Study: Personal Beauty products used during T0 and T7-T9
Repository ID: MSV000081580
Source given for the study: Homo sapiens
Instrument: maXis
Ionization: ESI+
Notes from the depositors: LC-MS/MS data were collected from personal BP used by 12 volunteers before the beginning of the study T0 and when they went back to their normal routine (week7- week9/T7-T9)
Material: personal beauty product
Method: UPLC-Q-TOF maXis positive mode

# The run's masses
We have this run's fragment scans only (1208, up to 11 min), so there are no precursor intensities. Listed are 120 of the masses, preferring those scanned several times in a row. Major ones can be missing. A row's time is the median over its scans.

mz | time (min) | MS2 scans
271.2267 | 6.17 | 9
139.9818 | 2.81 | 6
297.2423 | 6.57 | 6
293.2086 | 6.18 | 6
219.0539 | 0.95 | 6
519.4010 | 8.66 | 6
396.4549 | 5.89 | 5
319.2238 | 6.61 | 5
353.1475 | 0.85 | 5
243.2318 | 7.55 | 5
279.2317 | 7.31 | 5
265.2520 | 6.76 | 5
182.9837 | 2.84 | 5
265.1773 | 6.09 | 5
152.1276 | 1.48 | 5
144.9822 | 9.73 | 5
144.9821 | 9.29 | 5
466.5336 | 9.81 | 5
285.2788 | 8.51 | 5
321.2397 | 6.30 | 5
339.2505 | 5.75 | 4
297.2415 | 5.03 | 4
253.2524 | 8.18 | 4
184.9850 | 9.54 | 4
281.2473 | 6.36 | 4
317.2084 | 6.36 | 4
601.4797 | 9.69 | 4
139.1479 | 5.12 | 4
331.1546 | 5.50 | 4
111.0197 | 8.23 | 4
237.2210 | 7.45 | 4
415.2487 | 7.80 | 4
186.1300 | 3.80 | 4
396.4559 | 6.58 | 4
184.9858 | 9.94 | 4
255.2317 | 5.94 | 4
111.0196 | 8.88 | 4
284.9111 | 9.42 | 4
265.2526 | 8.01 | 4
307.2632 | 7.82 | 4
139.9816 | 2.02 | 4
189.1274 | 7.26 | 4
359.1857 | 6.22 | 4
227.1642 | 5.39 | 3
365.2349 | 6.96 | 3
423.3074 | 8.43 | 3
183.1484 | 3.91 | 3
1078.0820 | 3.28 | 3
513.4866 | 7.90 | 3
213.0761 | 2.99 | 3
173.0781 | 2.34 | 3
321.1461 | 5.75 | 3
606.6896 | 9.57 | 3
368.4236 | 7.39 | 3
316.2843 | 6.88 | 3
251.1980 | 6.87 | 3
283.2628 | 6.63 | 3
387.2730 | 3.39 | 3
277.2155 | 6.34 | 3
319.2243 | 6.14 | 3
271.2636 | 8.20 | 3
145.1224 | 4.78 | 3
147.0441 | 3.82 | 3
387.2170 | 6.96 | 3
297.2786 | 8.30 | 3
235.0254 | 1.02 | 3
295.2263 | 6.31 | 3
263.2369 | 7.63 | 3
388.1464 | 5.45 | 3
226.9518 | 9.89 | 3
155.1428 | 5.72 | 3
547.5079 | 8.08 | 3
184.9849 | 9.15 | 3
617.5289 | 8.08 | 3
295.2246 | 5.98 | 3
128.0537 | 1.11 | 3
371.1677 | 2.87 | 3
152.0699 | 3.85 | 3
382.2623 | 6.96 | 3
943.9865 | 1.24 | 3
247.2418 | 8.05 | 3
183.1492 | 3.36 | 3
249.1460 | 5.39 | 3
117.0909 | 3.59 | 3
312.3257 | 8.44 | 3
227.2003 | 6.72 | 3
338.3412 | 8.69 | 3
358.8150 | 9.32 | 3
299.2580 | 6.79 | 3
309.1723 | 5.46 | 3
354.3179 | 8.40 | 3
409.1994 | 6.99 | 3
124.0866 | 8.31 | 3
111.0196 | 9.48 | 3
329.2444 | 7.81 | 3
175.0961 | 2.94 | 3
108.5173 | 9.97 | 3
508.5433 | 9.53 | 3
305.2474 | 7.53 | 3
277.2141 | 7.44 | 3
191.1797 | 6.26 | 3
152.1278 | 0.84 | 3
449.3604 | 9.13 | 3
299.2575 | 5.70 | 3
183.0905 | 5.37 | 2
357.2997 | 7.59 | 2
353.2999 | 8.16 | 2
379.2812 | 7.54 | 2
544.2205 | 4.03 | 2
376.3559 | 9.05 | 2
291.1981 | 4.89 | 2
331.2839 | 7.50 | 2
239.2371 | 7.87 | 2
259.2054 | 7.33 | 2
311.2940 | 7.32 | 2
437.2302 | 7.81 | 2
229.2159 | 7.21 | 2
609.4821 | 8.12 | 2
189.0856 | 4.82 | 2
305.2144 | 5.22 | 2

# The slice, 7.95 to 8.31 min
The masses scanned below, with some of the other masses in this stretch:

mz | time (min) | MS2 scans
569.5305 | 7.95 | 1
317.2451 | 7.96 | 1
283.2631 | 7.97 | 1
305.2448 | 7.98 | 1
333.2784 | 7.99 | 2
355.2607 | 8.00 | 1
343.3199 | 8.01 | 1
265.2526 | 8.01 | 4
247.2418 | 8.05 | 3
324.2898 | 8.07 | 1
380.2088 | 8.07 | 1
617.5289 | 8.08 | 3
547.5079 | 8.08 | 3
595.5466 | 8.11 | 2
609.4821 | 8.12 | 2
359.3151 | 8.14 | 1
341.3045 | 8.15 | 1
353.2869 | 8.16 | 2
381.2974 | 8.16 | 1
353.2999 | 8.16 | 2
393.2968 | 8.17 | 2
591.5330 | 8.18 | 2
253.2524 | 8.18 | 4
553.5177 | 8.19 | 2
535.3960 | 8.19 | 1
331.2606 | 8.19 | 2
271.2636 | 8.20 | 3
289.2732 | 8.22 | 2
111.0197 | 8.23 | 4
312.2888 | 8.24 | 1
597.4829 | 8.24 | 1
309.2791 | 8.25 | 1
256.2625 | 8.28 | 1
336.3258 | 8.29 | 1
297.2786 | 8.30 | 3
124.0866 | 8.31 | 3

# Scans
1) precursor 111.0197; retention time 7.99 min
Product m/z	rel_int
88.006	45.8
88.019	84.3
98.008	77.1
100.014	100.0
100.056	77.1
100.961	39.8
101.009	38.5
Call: Tentative composition C2H8O3P+. A better scan would help confirm this. Some main peaks are unassigned, so the spectrum may be mixed.

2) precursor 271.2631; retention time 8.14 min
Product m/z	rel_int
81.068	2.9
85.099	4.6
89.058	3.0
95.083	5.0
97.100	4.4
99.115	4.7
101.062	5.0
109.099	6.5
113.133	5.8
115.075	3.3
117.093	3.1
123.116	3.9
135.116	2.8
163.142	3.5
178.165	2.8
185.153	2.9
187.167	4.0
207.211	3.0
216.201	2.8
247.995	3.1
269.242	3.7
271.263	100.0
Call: The ion is C17H35O2+.

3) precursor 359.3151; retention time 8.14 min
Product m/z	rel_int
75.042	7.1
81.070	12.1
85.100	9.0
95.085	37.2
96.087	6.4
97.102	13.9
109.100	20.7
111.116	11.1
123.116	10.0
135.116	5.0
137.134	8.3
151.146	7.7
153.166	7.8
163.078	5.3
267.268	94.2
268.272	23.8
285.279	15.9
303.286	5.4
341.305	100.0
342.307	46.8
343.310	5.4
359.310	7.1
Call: Probably MG 18:0, C21H42O4, as [M+H]+.
Peaks:
  81.070: C6H9+
  85.100: C6H13+
  95.085: C7H11+
  97.102: C7H13+
  109.100: C8H13+
  111.116: C8H15+
  123.116: C9H15+
  135.116: C10H15+
  267.268: C18H35O+ (C3H8O3 lost)
  285.279: C18H37O2+ (C3H6O2 lost)
  303.286: C18H39O3+ (C3H4O lost)
  341.305: C21H41O3+ (H2O lost)

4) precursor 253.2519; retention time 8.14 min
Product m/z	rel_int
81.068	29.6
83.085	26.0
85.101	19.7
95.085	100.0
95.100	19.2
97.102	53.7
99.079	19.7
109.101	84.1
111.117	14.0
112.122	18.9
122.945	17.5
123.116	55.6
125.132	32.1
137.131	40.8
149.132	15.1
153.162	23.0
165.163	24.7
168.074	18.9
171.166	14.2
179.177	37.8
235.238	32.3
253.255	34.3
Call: The ion is C17H33O+.
Peaks:
  83.085: C6H11+
  85.101: C6H13+
  95.085: C7H11+
  97.102: C7H13+
  99.079: C6H11O+
  109.101: C8H13+
  111.117: C8H15+
  123.116: C9H15+
  125.132: C9H17+
  165.163: C12H21+ (C5H12O lost)
  253.255: C17H33O+ precursor
Ranked candidates for C17H34O2 [M+H-H2O]+:
  5-hydroxyheptadecan-2-one, CCCCCCCCCCCCC(O)CCC(C)=O 0.17
  2-hydroxyheptadecan-4-one, CCCCCCCCCCCCCC(=O)CC(C)O 0.05
  not listed 0.78

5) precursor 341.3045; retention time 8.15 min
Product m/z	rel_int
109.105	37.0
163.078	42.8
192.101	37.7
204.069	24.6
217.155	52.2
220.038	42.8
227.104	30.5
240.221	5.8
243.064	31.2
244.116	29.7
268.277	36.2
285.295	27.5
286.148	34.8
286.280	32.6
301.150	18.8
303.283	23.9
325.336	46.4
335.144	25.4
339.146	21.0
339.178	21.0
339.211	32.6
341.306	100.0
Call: The ion is C21H41O3+. A better scan would help confirm this. Some main peaks are unassigned, so the spectrum may be mixed.

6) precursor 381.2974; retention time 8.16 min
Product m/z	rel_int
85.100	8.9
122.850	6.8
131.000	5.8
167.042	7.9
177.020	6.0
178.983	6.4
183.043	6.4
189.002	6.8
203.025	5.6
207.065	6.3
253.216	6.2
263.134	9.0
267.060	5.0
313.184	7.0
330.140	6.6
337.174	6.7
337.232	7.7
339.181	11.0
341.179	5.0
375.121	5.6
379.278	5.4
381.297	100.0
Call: Comes out with scan 3, and together they fit one molecule, C21H42O4, as [M+H]+ there and [M+Na]+ here. The ion is then C21H42NaO4+.

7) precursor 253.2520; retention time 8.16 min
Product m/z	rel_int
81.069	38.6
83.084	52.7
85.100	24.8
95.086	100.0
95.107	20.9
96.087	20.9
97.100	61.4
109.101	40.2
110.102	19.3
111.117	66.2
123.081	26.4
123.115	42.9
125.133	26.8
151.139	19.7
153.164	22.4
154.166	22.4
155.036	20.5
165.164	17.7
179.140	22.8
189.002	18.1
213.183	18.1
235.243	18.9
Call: The ion is C17H33O+.
Peaks:
  81.069: C6H9+
  83.084: C6H11+
  85.100: C6H13+
  95.086: C7H11+
  97.100: C7H13+
  109.101: C8H13+
  111.117: C8H15+
  125.133: C9H17+
  153.164: C11H21+
  165.164: C12H21+ (C5H12O lost)
  235.243: C17H31+ (H2O lost)

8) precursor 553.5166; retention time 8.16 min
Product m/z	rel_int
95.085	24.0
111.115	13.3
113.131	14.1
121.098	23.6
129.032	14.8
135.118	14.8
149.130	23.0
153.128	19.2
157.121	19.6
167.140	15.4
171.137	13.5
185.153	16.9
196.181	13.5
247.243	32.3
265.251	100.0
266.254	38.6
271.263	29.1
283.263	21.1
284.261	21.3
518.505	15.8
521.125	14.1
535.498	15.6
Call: Tentative composition C35H69O4+. Some main peaks are unassigned, so the spectrum may be mixed.

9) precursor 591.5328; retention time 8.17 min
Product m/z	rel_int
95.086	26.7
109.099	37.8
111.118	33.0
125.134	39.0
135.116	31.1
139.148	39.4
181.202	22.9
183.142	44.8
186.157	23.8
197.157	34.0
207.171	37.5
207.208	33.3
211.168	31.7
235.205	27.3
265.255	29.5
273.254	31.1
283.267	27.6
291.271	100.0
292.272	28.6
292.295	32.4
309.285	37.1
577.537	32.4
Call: Fragments with one fitting formula: 139.148 C10H19+, 125.134 C9H17+, 95.086 C7H11+. No confident formula. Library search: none.

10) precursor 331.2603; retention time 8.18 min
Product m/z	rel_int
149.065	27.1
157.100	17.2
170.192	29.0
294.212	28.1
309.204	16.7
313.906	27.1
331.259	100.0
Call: The ion is C20H36NaO2+. This ion alone may not settle the call.

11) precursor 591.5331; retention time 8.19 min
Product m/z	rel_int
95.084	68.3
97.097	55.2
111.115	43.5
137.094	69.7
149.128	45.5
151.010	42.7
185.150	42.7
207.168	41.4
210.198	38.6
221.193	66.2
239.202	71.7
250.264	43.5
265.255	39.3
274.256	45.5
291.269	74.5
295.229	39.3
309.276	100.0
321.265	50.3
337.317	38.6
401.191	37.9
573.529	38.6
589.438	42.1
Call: Tentative composition C38H71O4+. Some main peaks are unassigned, so the spectrum may be mixed.

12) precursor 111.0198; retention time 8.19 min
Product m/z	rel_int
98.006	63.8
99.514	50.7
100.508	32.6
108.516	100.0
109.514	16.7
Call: Tentative composition C2H8O3P+. A better scan would help confirm this. Some main peaks are unassigned, so the spectrum may be mixed.

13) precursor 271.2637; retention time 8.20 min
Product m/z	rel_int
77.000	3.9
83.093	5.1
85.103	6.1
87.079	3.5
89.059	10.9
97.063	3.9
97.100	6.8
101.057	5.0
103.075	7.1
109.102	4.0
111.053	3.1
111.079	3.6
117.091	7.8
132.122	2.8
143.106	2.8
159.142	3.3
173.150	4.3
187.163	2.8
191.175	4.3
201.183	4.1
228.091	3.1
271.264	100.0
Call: The ion is C17H35O2+.

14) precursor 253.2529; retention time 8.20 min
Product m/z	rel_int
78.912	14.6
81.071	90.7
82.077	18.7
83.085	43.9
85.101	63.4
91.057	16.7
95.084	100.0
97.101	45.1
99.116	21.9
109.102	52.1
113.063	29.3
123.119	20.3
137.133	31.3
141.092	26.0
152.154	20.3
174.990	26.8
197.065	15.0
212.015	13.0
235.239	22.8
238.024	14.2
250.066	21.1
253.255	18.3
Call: The ion is C17H33O+.
Peaks:
  81.071: C6H9+
  83.085: C6H11+
  85.101: C6H13+
  95.084: C7H11+
  97.101: C7H13+
  99.116: C7H15+
  109.102: C8H13+
  137.133: C10H17+
  253.255: C17H33O+ precursor
Ranked candidates for C17H34O2 [M+H-H2O]+:
  5-hydroxyheptadecan-2-one, CCCCCCCCCCCCC(O)CCC(C)=O 0.17
  2-hydroxyheptadecan-4-one, CCCCCCCCCCCCCC(=O)CC(C)O 0.05
  not listed 0.78

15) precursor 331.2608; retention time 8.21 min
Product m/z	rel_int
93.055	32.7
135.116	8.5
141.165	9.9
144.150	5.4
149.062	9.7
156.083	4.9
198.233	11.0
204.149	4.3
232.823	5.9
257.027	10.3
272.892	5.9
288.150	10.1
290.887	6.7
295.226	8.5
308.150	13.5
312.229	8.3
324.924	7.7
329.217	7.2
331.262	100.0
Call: The ion is C20H36NaO2+. This ion alone may not settle the call.

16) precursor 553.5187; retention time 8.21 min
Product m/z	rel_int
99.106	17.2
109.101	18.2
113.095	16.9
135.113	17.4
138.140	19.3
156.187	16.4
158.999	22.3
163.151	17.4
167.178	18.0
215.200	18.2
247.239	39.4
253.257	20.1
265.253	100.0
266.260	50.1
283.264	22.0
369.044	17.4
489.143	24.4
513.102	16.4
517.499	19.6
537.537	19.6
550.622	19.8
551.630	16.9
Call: Tentative composition C35H69O4+. Some main peaks are unassigned, so the spectrum may be mixed.

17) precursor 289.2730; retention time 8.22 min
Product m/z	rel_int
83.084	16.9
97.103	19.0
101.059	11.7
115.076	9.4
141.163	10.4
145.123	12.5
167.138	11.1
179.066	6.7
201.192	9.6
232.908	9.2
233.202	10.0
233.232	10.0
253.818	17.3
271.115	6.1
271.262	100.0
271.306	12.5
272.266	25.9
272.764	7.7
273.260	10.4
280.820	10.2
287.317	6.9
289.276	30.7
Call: Tentative composition C17H37O3+. This ion alone may not settle the call.
Peaks:
  101.059: C5H9O2+
  115.076: C6H11O2+
  141.163: C10H21+
  145.123: C8H17O2+
  271.262: C17H35O2+ (H2O lost)
  289.276: C17H37O3+ precursor

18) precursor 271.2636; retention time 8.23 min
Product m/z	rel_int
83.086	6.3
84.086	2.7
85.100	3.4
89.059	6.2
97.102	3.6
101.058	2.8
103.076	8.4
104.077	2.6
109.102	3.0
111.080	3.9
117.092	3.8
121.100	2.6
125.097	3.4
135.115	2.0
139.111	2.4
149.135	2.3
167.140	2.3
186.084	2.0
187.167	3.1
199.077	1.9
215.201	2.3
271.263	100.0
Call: C17H35O2+; most likely C17H34O2 as [M+H]+. No structure assigned.
Peaks:
  83.086: C6H11+
  85.100: C6H13+
  97.102: C7H13+
  101.058: C5H9O2+
  103.076: C5H11O2+
  109.102: C8H13+
  111.080: C7H11O+
  117.092: C6H13O2+
  121.100: C9H13+
  125.097: C8H13O+
  139.111: C9H15O+
  215.201: C13H27O2+ (C4H8 lost)
  271.263: C17H35O2+ precursor

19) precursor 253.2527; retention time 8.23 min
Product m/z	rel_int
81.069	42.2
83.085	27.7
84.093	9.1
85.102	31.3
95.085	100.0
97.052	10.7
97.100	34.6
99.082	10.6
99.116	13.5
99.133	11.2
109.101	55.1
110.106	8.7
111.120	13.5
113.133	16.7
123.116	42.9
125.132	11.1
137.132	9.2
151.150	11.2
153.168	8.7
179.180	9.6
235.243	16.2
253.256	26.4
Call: The ion is C17H33O+.
Peaks:
  81.069: C6H9+
  83.085: C6H11+
  85.102: C6H13+
  95.085: C7H11+
  97.100: C7H13+
  99.116: C7H15+
  109.101: C8H13+
  113.133: C8H17+
  123.116: C9H15+
  125.132: C9H17+
  137.132: C10H17+
  179.180: C13H23+ (C4H10O lost)
  235.243: C17H31+ (H2O lost)
Ranked candidates for C17H34O2 [M+H-H2O]+:
  5-hydroxyheptadecan-2-one, CCCCCCCCCCCCC(O)CCC(C)=O 0.18
  2-hydroxyheptadecan-4-one, CCCCCCCCCCCCCC(=O)CC(C)O 0.05
  not listed 0.77

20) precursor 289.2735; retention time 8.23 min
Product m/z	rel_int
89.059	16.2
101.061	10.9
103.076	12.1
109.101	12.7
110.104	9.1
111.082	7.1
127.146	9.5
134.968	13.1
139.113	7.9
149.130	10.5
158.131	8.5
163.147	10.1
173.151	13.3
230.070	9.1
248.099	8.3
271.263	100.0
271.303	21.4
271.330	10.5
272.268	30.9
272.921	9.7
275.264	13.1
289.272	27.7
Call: The ion is C17H37O3+. This ion alone may not settle the call.
Peaks:
  101.061: C5H9O2+
  103.076: C5H11O2+
  109.101: C8H13+
  139.113: C9H15O+
  271.263: C17H35O2+ (H2O lost)
  289.272: C17H37O3+ precursor

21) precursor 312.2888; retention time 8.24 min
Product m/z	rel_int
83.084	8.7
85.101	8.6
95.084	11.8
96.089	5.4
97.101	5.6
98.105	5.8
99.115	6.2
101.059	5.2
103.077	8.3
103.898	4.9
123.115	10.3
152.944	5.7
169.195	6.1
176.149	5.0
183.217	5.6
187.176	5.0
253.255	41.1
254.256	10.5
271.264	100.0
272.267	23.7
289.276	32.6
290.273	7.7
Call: Tentative composition C19H38NO2+. This ion alone may not settle the call. Some main peaks are unassigned, so the spectrum may be mixed.

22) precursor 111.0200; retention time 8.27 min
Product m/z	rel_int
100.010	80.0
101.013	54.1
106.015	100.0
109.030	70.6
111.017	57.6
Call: Tentative composition C2H8O3P+. A better scan would help confirm this.

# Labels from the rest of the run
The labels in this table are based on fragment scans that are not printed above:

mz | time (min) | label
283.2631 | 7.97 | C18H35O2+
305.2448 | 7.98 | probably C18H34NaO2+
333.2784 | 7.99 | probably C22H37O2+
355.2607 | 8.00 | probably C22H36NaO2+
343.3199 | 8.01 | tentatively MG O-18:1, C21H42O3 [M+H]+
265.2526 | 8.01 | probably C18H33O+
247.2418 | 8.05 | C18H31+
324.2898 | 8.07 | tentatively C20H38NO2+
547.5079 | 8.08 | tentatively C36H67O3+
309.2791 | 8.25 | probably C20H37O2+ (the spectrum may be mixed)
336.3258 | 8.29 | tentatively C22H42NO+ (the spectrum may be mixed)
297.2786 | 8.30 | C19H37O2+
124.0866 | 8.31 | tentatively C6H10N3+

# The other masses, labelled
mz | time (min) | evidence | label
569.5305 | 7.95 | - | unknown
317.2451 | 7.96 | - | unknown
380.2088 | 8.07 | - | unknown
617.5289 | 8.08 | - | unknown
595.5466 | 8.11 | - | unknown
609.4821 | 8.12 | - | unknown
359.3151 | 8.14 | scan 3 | likely MG 18:0, C21H42O4 [M+H]+
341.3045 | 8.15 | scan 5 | probably C21H41O3+ (the spectrum may be mixed)
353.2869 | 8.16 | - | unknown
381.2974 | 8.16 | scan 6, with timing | probably [M+Na]+ of the molecule that gives 359.3151 (likely MG 18:0)
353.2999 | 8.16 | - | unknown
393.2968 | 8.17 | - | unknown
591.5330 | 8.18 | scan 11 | tentatively C38H71O4+ (the spectrum may be mixed)
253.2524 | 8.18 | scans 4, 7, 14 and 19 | C17H33O+
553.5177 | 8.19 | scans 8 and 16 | tentatively C35H69O4+ (the spectrum may be mixed)
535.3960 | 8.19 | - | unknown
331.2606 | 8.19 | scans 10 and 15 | probably C20H36NaO2+
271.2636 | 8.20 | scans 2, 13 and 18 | probably C17H34O2 [M+H]+
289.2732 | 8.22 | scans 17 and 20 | tentatively C17H37O3+
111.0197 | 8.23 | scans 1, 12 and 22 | tentatively C2H8O3P+ (the spectrum may be mixed)
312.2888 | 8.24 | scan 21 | tentatively C19H38NO2+ (the spectrum may be mixed)
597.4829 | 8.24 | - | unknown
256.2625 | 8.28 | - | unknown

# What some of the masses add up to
- At 8.14 min, 2 masses probably come from one molecule, likely MG 18:0 (C21H42O4): 359.3151 [M+H]+ and 381.2974 [M+Na]+.